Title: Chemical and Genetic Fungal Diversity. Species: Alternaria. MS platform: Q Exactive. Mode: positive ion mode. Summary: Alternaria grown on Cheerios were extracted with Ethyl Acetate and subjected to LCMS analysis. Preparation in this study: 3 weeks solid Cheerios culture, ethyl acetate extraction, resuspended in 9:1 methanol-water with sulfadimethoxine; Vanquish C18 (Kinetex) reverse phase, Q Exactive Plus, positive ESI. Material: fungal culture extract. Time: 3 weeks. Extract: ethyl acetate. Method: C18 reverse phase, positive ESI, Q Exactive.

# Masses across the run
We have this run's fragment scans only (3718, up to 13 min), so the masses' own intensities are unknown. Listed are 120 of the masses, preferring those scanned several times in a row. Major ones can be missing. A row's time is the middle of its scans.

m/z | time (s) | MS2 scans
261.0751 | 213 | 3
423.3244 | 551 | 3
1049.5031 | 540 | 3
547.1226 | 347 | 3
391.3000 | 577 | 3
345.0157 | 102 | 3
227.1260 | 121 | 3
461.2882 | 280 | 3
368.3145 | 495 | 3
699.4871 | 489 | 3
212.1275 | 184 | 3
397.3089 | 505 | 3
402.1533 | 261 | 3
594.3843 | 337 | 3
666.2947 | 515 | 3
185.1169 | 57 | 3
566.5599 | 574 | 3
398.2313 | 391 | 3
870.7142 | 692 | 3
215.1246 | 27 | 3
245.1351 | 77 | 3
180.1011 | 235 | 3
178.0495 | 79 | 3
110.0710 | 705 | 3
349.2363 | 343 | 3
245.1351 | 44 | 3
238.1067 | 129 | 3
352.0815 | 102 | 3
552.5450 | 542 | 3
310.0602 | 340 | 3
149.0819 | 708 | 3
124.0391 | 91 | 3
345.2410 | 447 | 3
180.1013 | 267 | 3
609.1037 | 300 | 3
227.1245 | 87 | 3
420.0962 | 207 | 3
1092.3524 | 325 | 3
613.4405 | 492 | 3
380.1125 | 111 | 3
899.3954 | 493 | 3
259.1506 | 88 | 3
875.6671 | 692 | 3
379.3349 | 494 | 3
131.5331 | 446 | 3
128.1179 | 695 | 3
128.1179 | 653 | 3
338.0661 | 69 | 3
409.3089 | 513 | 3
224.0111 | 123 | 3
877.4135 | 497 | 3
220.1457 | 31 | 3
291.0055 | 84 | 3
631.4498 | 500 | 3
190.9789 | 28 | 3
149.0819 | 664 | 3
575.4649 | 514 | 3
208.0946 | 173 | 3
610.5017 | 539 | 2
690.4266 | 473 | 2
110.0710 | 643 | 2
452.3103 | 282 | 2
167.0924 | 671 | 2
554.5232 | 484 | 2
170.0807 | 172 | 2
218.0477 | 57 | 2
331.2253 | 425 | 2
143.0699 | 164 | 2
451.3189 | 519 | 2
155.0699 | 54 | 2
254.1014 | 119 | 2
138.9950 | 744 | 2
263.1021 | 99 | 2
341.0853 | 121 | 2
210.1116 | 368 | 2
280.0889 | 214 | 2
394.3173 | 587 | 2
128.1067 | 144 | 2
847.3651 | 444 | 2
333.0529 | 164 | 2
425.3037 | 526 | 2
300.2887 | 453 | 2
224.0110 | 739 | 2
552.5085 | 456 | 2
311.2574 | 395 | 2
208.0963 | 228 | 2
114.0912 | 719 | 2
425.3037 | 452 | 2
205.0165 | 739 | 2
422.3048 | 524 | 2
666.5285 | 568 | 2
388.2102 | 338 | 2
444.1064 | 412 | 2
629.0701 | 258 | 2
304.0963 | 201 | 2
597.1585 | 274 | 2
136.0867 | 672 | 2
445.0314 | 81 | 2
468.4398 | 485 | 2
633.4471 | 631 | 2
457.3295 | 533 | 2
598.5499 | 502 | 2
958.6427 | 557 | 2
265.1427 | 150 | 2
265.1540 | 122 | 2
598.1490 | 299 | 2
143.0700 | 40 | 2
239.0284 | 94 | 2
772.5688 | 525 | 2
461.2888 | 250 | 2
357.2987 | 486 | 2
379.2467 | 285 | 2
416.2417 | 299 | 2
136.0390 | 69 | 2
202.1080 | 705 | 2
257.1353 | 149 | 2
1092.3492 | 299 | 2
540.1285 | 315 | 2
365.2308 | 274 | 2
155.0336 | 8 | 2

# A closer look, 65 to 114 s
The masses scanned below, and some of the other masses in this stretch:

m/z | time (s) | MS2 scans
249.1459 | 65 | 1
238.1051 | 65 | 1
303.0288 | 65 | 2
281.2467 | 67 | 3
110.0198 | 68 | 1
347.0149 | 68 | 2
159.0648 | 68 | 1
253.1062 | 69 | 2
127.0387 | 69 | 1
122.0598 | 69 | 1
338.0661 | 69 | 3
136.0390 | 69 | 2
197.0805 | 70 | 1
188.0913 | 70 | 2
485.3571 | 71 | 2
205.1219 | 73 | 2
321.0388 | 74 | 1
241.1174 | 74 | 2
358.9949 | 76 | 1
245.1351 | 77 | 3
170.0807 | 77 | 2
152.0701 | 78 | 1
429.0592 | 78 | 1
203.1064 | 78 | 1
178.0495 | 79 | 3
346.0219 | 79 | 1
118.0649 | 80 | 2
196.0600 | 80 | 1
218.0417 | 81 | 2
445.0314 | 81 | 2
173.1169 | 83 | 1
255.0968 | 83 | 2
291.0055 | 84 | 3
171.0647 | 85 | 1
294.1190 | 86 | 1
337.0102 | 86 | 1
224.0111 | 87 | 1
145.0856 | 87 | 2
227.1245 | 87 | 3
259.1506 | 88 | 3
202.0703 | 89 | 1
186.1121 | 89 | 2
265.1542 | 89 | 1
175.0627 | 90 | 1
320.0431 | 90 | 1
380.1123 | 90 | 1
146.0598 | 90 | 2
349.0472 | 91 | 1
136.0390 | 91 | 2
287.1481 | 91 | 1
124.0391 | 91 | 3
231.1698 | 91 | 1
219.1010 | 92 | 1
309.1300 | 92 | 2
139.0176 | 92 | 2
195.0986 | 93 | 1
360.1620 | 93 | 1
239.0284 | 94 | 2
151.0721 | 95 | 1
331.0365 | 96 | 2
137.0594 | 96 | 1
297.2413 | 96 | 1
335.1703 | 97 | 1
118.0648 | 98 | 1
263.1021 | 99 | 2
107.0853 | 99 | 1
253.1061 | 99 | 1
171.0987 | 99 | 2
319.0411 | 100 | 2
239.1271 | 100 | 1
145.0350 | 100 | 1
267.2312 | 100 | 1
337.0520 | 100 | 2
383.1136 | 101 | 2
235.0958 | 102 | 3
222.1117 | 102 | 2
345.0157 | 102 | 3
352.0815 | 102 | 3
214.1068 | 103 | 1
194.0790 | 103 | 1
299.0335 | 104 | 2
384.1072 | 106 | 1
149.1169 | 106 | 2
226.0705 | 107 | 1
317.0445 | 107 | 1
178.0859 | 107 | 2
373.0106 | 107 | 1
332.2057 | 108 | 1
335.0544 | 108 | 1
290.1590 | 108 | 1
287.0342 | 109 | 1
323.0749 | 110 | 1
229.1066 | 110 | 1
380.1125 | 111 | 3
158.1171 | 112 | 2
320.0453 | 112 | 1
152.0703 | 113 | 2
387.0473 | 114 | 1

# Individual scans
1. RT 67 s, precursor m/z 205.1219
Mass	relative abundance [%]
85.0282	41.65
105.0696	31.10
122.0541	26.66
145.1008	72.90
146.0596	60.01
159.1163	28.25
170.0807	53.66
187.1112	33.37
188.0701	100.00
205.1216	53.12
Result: The ion is C13H17O2+.
Assigned peaks: 205.1216 C13H17O2+ (precursor); 187.1112 C13H15O+ (H2O lost); 159.1163 C12H15+ (CH2O2 lost); 145.1008 C11H13+ (C2H4O2 lost); 105.0696 C8H9+; 85.0282 C4H5O2+

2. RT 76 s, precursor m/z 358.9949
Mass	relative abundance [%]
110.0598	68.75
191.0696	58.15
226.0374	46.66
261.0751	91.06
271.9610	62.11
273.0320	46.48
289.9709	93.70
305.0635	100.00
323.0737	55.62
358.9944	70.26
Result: Reads as metal adduct ion.

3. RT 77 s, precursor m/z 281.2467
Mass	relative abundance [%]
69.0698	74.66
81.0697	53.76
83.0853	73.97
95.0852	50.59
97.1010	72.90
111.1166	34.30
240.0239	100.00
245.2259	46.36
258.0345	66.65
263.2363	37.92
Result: The ion is C18H33O2+.
Assigned peaks: 263.2363 C18H31O+ (H2O lost); 245.2259 C18H29+ (2 H2O lost); 111.1166 C8H15+; 97.1010 C7H13+; 95.0852 C7H11+; 83.0853 C6H11+; 81.0697 C6H9+; 69.0698 C5H9+

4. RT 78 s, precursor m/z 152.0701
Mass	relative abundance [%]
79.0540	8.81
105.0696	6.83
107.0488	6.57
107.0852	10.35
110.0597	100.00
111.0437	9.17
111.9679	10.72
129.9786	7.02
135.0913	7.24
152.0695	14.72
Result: Tentatively Acetaminophen, CC(=O)Nc1ccc(O)cc1 (C8H9NO2, [M+H]+).
Assigned peaks: 152.0695 C8H10NO2+ (precursor); 111.0437 C6H7O2+ (C2H3N lost); 110.0597 C6H8NO+ (C2H2O lost); 107.0488 C7H7O+ (CH3NO lost); 79.0540 C6H7+ (C2H3NO2 lost)
Candidates for C8H9NO2 [M+H]+, with the chance of each: Acetaminophen, CC(=O)Nc1ccc(O)cc1 (0.51); 3-Acetamidophenol, CC(=O)Nc1cccc(O)c1 (0.13); N-(6-oxocyclohexa-1,4-dien-1-yl)acetamide, CC(=O)NC1=CCC=CC1=O (0.03); not listed (0.33)

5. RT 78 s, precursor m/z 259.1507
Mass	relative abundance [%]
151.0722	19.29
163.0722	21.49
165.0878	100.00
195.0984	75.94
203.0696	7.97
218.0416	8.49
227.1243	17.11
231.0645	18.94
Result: C9H19N6O3+; most likely C9H18N6O3 as [M+H]+. No structure assigned. This scan alone may not settle the call.
Assigned peaks: 227.1243 C8H15N6O2+ (CH4O lost); 195.0984 C7H11N6O+; 165.0878 C6H9N6+; 163.0722 C6H7N6+
Candidates for C9H18N6O3 [M+H]+, with the chance of each: COCNc1nc(N)nc(N(COC)COC)n1 (0.10); COCNc1nc(NCOC)nc(NCOC)n1 (0.06); CON(C)c1nc(N(C)OC)nc(N(C)OC)n1 (0.04); not listed (0.80)

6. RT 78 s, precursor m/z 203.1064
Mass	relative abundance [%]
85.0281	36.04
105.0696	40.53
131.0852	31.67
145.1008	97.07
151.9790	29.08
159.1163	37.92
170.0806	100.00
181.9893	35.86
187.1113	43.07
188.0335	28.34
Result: The ion is C13H15O2+. Another ion of the same compound would help confirm this.
Assigned peaks: 159.1163 C12H15+ (CO2 lost); 145.1008 C11H13+ (C2H2O2 lost); 131.0852 C10H11+ (C3H4O2 lost); 105.0696 C8H9+ (C5H6O2 lost); 85.0281 C4H5O2+

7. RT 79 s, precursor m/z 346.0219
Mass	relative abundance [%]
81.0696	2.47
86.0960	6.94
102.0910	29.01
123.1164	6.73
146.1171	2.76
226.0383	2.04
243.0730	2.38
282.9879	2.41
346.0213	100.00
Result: Low-mass fragments fit 123.1164 C9H15+, 102.0910 C5H12NO+, 86.0960 C5H12N+, 81.0696 C6H9+.

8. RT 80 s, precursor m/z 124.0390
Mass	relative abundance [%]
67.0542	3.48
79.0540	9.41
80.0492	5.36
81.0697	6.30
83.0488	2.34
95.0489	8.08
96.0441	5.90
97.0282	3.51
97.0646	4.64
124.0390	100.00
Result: The ion is C6H6NO2+. This scan alone may not settle the call.

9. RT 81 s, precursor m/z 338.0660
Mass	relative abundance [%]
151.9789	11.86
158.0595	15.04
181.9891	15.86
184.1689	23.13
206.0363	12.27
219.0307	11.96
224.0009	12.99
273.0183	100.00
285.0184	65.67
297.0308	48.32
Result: Reads as metal adduct ion.

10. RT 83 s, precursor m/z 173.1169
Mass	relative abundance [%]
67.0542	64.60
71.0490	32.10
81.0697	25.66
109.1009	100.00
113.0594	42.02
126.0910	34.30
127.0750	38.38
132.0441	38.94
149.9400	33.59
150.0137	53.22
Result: Precursor loses C2H6O to 127.0750, CH2O2 + H2O to 109.1009. Low-mass fragments fit 127.0750 C7H11O2+, 126.0910 C7H12NO+, 113.0594 C6H9O2+, 109.1009 C8H13+, 81.0697 C6H9+, 71.0490 C4H7O+, 67.0542 C5H7+.

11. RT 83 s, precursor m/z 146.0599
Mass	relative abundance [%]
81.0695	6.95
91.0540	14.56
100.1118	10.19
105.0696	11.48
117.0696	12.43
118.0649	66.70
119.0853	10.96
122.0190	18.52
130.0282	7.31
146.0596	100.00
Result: Tentative composition C9H8NO+.
Assigned peaks: 146.0596 C9H8NO+ (precursor); 118.0649 C8H8N+ (CO lost); 91.0540 C7H7+ (C2HNO lost)

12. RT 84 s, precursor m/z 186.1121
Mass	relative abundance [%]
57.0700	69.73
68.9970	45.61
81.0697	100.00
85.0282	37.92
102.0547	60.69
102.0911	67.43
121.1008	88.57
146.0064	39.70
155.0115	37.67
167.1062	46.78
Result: C9H16NO3+; most likely C9H15NO3 as [M+H]+. No structure assigned.
Assigned peaks: 102.0911 C5H12NO+ (C4H4O2 lost); 102.0547 C4H8NO2+ (C5H8O lost); 85.0282 C4H5O2+; 81.0697 C6H9+; 68.9970 C3HO2+; 57.0700 C4H9+
Candidates for C9H15NO3 [M+H]+, with the chance of each: CC(=O)CC(=O)NC(=O)CC(C)C (in silico) (0.07); 2-methyl-N-(3-oxobutanoyl)butanamide, CCC(C)C(=O)NC(=O)CC(C)=O (0.06); N-(3-oxobutanoyl)pentanamide, CCCCC(=O)NC(=O)CC(C)=O (0.04); not listed (0.83)

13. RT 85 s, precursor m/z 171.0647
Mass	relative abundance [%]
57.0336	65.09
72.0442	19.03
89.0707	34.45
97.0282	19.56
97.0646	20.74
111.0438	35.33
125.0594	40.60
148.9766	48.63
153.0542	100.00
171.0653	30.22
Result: C8H11O4+; most likely C8H10O4 as [M+H]+. No structure assigned.
Assigned peaks: 171.0653 C8H11O4+ (precursor); 153.0542 C8H9O3+ (H2O lost); 125.0594 C7H9O2+ (CH2O2 lost); 111.0438 C6H7O2+ (C2H4O2 lost); 97.0646 C6H9O+ (C2H2O3 lost); 97.0282 C5H5O2+ (C3H6O2 lost); 57.0336 C3H5O+

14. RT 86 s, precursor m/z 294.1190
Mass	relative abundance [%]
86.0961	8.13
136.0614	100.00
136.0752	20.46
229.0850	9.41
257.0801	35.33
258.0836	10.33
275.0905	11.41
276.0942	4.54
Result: Tentative composition C12H16N5O4+.
Assigned peaks: 136.0752 C8H10NO+; 136.0614 C5H6N5+; 86.0961 C5H12N+

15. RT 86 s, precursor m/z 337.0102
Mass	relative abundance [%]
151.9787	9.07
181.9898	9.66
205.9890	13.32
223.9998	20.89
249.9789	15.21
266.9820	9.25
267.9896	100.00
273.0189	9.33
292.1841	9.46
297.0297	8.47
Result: Likely iron adduct ion: FeC12H13N2O6+.

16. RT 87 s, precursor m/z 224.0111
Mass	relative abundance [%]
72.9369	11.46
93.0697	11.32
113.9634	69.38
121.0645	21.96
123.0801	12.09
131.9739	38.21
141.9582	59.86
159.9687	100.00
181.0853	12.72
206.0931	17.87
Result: Likely iron adduct ion: FeC7H10N3O2+.

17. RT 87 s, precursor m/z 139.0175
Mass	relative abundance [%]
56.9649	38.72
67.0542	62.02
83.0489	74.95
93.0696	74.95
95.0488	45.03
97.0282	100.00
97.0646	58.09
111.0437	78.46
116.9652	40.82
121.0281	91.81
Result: Unknown.

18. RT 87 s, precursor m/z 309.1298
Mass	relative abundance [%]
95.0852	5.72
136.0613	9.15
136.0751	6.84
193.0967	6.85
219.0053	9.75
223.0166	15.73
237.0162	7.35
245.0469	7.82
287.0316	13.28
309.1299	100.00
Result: Tentative composition C14H22NaO6+. This scan alone may not settle the call.

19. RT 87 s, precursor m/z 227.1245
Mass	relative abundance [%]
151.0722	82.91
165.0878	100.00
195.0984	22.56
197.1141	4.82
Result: Precursor loses CH4O to 195.0984. Formula candidates: C10H20NaO4+ 0.12.

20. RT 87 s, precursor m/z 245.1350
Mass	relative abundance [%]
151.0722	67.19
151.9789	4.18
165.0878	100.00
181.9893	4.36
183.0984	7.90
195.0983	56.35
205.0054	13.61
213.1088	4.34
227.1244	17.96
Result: Tentative composition C8H17N6O3+.
Assigned peaks: 227.1244 C8H15N6O2+ (H2O lost); 213.1088 C7H13N6O2+ (CH4O lost); 195.0983 C7H11N6O+; 183.0984 C6H11N6O+ (C2H6O2 lost); 165.0878 C6H9N6+

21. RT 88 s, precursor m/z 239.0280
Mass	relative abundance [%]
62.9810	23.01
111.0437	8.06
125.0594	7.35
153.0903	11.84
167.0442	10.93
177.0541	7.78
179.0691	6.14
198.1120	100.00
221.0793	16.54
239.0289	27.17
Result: Low-mass fragments fit 167.0442 C7H7N2O3+.

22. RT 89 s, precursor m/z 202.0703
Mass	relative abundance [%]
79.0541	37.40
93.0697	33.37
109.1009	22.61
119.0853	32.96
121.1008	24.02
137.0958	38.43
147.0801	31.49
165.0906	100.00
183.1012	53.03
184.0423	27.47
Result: Tentative composition C8H12NO5+. This scan alone may not settle the call. Much of the strong signal is not assigned to this ion.

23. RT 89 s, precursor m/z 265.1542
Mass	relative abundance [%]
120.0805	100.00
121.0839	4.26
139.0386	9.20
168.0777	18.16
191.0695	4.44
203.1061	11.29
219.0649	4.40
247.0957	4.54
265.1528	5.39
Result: Tentatively Phenylalanylvaline, CC(C)C(NC(=O)C(N)Cc1ccccc1)C(=O)O or a related isomer (C14H20N2O3, [M+H]+).
Assigned peaks: 265.1528 C14H21N2O3+ (precursor); 203.1061 C13H15O2+ (CH6N2O lost); 191.0695 C11H11O3+ (C3H10N2 lost); 168.0777 C9H12O3+•; 139.0386 C7H7O3+; 120.0805 C8H10N+

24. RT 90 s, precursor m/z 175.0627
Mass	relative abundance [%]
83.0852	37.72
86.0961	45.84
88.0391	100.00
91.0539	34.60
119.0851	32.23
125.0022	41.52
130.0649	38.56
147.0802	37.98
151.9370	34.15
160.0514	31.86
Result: Low-mass fragments fit 130.0649 C9H8N+, 86.0961 C5H12N+, 83.0852 C6H11+.

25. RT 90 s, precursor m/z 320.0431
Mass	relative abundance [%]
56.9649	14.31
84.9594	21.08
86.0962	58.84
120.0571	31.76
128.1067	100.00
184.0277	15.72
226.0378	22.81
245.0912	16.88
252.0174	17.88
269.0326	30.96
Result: Reads as metal adduct ion.

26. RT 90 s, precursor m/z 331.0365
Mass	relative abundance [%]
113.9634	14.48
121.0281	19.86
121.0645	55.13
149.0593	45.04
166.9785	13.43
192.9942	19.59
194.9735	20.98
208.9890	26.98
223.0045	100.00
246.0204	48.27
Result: Reads as metal adduct ion.

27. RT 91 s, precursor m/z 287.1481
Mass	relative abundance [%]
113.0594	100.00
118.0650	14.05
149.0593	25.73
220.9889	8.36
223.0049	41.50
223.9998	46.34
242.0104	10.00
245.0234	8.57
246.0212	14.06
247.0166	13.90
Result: Tentative composition C14H23O6+. This scan alone may not settle the call. Much of the strong signal is not assigned to this ion.

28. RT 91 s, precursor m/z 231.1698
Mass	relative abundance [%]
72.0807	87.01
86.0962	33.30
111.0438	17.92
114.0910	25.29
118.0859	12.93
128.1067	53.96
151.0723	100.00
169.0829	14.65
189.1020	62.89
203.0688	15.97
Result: The ion is C11H23N2O3+. This scan alone may not settle the call.
Assigned peaks: 128.1067 C7H14NO+; 118.0859 C5H12NO2+; 114.0910 C6H12NO+; 111.0438 C6H7O2+; 86.0962 C5H12N+; 72.0807 C4H10N+

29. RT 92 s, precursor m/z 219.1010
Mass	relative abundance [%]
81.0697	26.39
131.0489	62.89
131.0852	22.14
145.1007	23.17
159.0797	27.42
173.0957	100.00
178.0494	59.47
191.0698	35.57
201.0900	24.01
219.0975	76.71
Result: Precursor loses H2O to 201.0900, C2H4 to 191.0698, CH2O2 to 173.0957, C2H4O2 to 159.0797. Low-mass fragments fit 145.1007 C11H13+, 131.0852 C10H11+, 81.0697 C6H9+.

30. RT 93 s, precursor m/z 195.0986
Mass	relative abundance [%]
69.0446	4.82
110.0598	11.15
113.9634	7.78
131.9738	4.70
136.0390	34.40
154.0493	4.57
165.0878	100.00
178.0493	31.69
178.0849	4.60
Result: Precursor loses CH2O to 165.0878.

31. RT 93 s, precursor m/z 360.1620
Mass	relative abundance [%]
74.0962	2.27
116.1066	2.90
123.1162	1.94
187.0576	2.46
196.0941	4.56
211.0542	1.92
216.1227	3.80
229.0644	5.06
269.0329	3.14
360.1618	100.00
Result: The ion is C14H27NNaO8+. Another ion of the same compound would help confirm this.
Assigned peaks: 360.1618 C14H27NNaO8+ (precursor); 216.1227 C10H18NO4+; 196.0941 C8H15NNaO3+; 187.0576 C6H12NaO5+; 123.1162 C9H15+; 116.1066 C6H14NO+; 74.0962 C4H12N+

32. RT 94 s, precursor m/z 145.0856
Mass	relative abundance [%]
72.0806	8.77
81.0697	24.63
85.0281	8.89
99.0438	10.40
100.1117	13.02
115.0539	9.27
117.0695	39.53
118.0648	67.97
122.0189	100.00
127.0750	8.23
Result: C7H13O3+; most likely C7H12O3 as [M+H]+. No structure assigned. Much of the strong signal is not assigned to this ion.

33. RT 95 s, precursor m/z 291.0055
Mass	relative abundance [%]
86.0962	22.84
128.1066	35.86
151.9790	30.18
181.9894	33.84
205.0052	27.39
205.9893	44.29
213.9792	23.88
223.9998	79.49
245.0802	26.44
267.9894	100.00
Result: Likely iron adduct ion: FeC11H11N2O4+. This scan alone may not settle the call.

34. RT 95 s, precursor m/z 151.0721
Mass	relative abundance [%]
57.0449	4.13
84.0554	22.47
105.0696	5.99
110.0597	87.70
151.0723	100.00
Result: Low-mass fragments fit 110.0597 C6H8NO+, 84.0554 C3H6N3+.

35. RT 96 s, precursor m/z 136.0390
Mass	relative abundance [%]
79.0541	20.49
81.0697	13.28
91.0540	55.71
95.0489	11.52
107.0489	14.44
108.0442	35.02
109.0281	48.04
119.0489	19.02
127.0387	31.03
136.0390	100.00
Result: The ion is C7H6NO2+.

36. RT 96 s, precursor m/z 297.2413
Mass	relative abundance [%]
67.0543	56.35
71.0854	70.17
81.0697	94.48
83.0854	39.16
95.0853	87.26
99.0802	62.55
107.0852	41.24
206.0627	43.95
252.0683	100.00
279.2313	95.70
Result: The ion is C18H33O3+.
Assigned peaks: 279.2313 C18H31O2+ (H2O lost); 107.0852 C8H11+; 99.0802 C6H11O+; 95.0853 C7H11+; 83.0854 C6H11+; 81.0697 C6H9+; 71.0854 C5H11+; 67.0543 C5H7+

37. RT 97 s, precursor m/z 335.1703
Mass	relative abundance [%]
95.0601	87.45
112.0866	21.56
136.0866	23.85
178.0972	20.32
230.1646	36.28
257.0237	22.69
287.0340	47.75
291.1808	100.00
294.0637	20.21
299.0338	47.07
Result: Precursor loses CO2 to 291.1808. Low-mass fragments fit 136.0866 C7H10N3+, 112.0866 C5H10N3+, 95.0601 C5H7N2+.

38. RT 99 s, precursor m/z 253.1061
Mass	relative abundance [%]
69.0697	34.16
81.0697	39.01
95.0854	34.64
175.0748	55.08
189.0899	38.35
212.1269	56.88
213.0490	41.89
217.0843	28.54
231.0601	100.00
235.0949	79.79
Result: Precursor loses H2O to 235.0949, 2 H2O to 217.0843, CH2O2 + H2O to 189.0899. Low-mass fragments fit 95.0854 C7H11+, 81.0697 C6H9+, 69.0697 C5H9+.

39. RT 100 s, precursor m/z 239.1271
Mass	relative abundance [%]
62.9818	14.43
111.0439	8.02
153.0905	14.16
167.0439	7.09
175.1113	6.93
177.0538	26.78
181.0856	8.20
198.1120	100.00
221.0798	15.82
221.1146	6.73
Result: C13H19O4+; most likely C13H18O4 as [M+H]+. No structure assigned. Much of the strong signal is not assigned to this ion.

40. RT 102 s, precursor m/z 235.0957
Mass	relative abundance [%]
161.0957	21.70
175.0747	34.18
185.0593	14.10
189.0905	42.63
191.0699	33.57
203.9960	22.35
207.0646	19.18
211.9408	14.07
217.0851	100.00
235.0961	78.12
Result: The ion is C13H15O4+.
Assigned peaks: 235.0961 C13H15O4+ (precursor); 217.0851 C13H13O3+ (H2O lost); 207.0646 C11H11O4+ (C2H4 lost); 191.0699 C11H11O3+ (C2H4O lost); 189.0905 C12H13O2+ (CH2O2 lost); 185.0593 C12H9O2+; 175.0747 C11H11O2+ (C2H4O2 lost); 161.0957 C11H13O+ (C2H2O3 lost)

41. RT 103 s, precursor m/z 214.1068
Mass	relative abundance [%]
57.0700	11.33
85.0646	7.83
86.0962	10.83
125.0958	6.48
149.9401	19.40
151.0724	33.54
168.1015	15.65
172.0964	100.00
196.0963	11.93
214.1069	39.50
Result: The ion is C10H16NO4+.
Assigned peaks: 214.1069 C10H16NO4+ (precursor); 196.0963 C10H14NO3+ (H2O lost); 172.0964 C8H14NO3+ (C2H2O lost); 168.1015 C9H14NO2+ (CH2O2 lost); 125.0958 C8H13O+ (C2H3NO3 lost); 86.0962 C5H12N+; 85.0646 C5H9O+; 57.0700 C4H9+

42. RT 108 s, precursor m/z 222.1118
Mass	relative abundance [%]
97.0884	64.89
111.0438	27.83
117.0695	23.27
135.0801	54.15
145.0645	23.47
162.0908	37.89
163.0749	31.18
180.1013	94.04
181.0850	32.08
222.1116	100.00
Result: The ion is C12H16NO3+.
Assigned peaks: 222.1116 C12H16NO3+ (precursor); 181.0850 C10H13O3+ (C2H3N lost); 180.1013 C10H14NO2+ (C2H2O lost); 163.0749 C10H11O2+ (C2H5NO lost); 162.0908 C10H12NO+ (C2H4O2 lost); 145.0645 C10H9O+ (C2H7NO2 lost); 135.0801 C9H11O+ (C3H5NO2 lost); 117.0695 C9H9+; 111.0438 C6H7O2+

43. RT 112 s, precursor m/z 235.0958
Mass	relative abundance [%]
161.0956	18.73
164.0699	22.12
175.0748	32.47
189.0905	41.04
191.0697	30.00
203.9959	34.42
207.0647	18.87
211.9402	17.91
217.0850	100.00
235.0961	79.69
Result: C13H15O4+; most likely C13H14O4 as [M+H]+. No structure assigned.
Assigned peaks: 235.0961 C13H15O4+ (precursor); 217.0850 C13H13O3+ (H2O lost); 207.0647 C11H11O4+ (C2H4 lost); 191.0697 C11H11O3+ (C2H4O lost); 189.0905 C12H13O2+ (CH2O2 lost); 175.0748 C11H11O2+ (C2H4O2 lost); 161.0956 C11H13O+ (C2H2O3 lost)

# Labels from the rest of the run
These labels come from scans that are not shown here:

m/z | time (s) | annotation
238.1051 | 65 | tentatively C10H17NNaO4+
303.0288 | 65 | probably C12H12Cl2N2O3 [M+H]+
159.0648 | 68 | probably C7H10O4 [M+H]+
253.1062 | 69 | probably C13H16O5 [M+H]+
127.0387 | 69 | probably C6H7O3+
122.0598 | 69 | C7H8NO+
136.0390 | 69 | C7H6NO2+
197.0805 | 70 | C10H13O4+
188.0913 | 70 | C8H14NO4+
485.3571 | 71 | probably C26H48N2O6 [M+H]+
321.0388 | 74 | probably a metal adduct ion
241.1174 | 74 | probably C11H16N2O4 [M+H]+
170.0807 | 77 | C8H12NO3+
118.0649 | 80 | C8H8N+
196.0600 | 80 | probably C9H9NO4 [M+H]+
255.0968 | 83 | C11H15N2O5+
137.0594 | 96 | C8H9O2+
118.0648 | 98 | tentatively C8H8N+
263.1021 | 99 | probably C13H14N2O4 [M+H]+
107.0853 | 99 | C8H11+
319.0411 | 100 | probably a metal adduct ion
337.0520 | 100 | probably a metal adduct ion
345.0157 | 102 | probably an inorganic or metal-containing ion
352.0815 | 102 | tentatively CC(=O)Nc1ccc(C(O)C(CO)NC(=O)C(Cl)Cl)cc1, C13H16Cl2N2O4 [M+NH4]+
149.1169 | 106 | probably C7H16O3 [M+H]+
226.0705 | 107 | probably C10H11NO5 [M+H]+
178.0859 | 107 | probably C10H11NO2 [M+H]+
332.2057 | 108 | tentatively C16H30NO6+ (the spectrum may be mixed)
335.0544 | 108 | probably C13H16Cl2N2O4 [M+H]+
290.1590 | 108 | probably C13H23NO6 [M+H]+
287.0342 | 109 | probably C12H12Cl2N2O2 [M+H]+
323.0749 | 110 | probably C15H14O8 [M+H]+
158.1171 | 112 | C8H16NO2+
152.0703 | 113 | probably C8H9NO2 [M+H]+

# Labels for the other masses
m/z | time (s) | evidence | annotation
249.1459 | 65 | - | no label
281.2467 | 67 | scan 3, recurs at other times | C18H33O2+ (perhaps background, or a peak's tail)
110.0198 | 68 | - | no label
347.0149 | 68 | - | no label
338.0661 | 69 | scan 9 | probably a metal adduct ion
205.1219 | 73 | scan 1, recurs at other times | C13H17O2+ (perhaps background, or a peak's tail)
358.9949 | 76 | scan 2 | probably a metal adduct ion
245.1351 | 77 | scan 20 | tentatively C8H17N6O3+
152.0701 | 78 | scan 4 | tentatively Acetaminophen, C8H9NO2 [M+H]+
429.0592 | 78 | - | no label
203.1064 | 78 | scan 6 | probably C13H15O2+
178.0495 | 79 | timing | probably [M+H-H2O]+ of the molecule that gives 196.0600 (C9H9NO4)
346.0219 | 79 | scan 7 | no label
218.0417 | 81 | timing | probably [M+Na]+ of the molecule that gives 196.0600 (C9H9NO4)
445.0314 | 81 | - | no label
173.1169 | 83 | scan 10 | no label
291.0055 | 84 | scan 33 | probably an iron adduct ion
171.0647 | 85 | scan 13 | probably C8H10O4 [M+H]+
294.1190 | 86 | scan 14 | tentatively C12H16N5O4+
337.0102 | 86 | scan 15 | probably an iron adduct ion
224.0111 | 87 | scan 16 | probably an iron adduct ion
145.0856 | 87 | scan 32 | probably C7H12O3 [M+H]+ (the spectrum may be mixed)
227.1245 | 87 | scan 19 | no label
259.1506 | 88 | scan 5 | probably C9H18N6O3 [M+H]+
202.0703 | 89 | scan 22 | tentatively C8H12NO5+ (the spectrum may be mixed)
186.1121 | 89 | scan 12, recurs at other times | probably C9H15NO3 [M+H]+ (perhaps background, or a peak's tail)
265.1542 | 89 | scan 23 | tentatively Phenylalanylvaline or an isomer, C14H20N2O3 [M+H]+
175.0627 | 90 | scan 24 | no label
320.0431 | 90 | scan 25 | probably a metal adduct ion
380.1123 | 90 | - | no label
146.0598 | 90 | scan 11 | tentatively C9H8NO+
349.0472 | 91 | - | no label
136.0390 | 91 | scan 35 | probably C7H6NO2+
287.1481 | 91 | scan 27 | tentatively C14H23O6+ (the spectrum may be mixed)
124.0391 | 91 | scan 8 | probably C6H6NO2+
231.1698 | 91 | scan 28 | probably C11H23N2O3+
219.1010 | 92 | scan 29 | no label
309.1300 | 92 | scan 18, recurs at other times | tentatively C14H22NaO6+ (perhaps background, or a peak's tail)
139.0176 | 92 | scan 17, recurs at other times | no label (perhaps background, or a peak's tail)
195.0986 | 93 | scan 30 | no label
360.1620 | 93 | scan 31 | probably C14H27NNaO8+
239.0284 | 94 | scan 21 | no label
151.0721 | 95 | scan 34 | no label
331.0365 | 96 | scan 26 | probably a metal adduct ion
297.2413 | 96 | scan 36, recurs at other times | C18H33O3+ (perhaps background, or a peak's tail)
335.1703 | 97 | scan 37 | no label
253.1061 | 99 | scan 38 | no label
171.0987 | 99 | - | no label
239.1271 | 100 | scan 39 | probably C13H18O4 [M+H]+ (the spectrum may be mixed)
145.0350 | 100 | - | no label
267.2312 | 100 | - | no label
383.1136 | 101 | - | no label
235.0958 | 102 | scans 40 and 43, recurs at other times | probably C13H14O4 [M+H]+ (perhaps background, or a peak's tail)
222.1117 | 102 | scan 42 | C12H16NO3+
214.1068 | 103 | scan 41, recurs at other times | C10H16NO4+ (perhaps background, or a peak's tail)
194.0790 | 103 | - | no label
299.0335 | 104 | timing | probably [M+H-2H2O]+ of the molecule that gives 352.0815 (tentatively CC(=O)Nc1ccc(C(O)C(CO)NC(=O)C(Cl)Cl)cc1)
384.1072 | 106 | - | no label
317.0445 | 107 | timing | probably [M+H-H2O]+ of the molecule that gives 352.0815 (tentatively CC(=O)Nc1ccc(C(O)C(CO)NC(=O)C(Cl)Cl)cc1)
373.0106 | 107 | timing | probably [M+K]+ of the molecule that gives 352.0815 (tentatively CC(=O)Nc1ccc(C(O)C(CO)NC(=O)C(Cl)Cl)cc1)
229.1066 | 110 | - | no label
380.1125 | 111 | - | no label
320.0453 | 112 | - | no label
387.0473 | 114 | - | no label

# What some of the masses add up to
- At 80 s, 3 masses probably come from one molecule, C9H9NO4: 196.0600 [M+H]+, 218.0417 [M+Na]+ and 178.0495 [M+H-H2O]+.
- At 102 s, 4 masses probably come from one molecule, tentatively CC(=O)Nc1ccc(C(O)C(CO)NC(=O)C(Cl)Cl)cc1 (C13H16Cl2N2O4): 352.0815 [M+NH4]+, 373.0106 [M+K]+, 317.0445 [M+H-H2O]+ and 299.0335 [M+H-2H2O]+.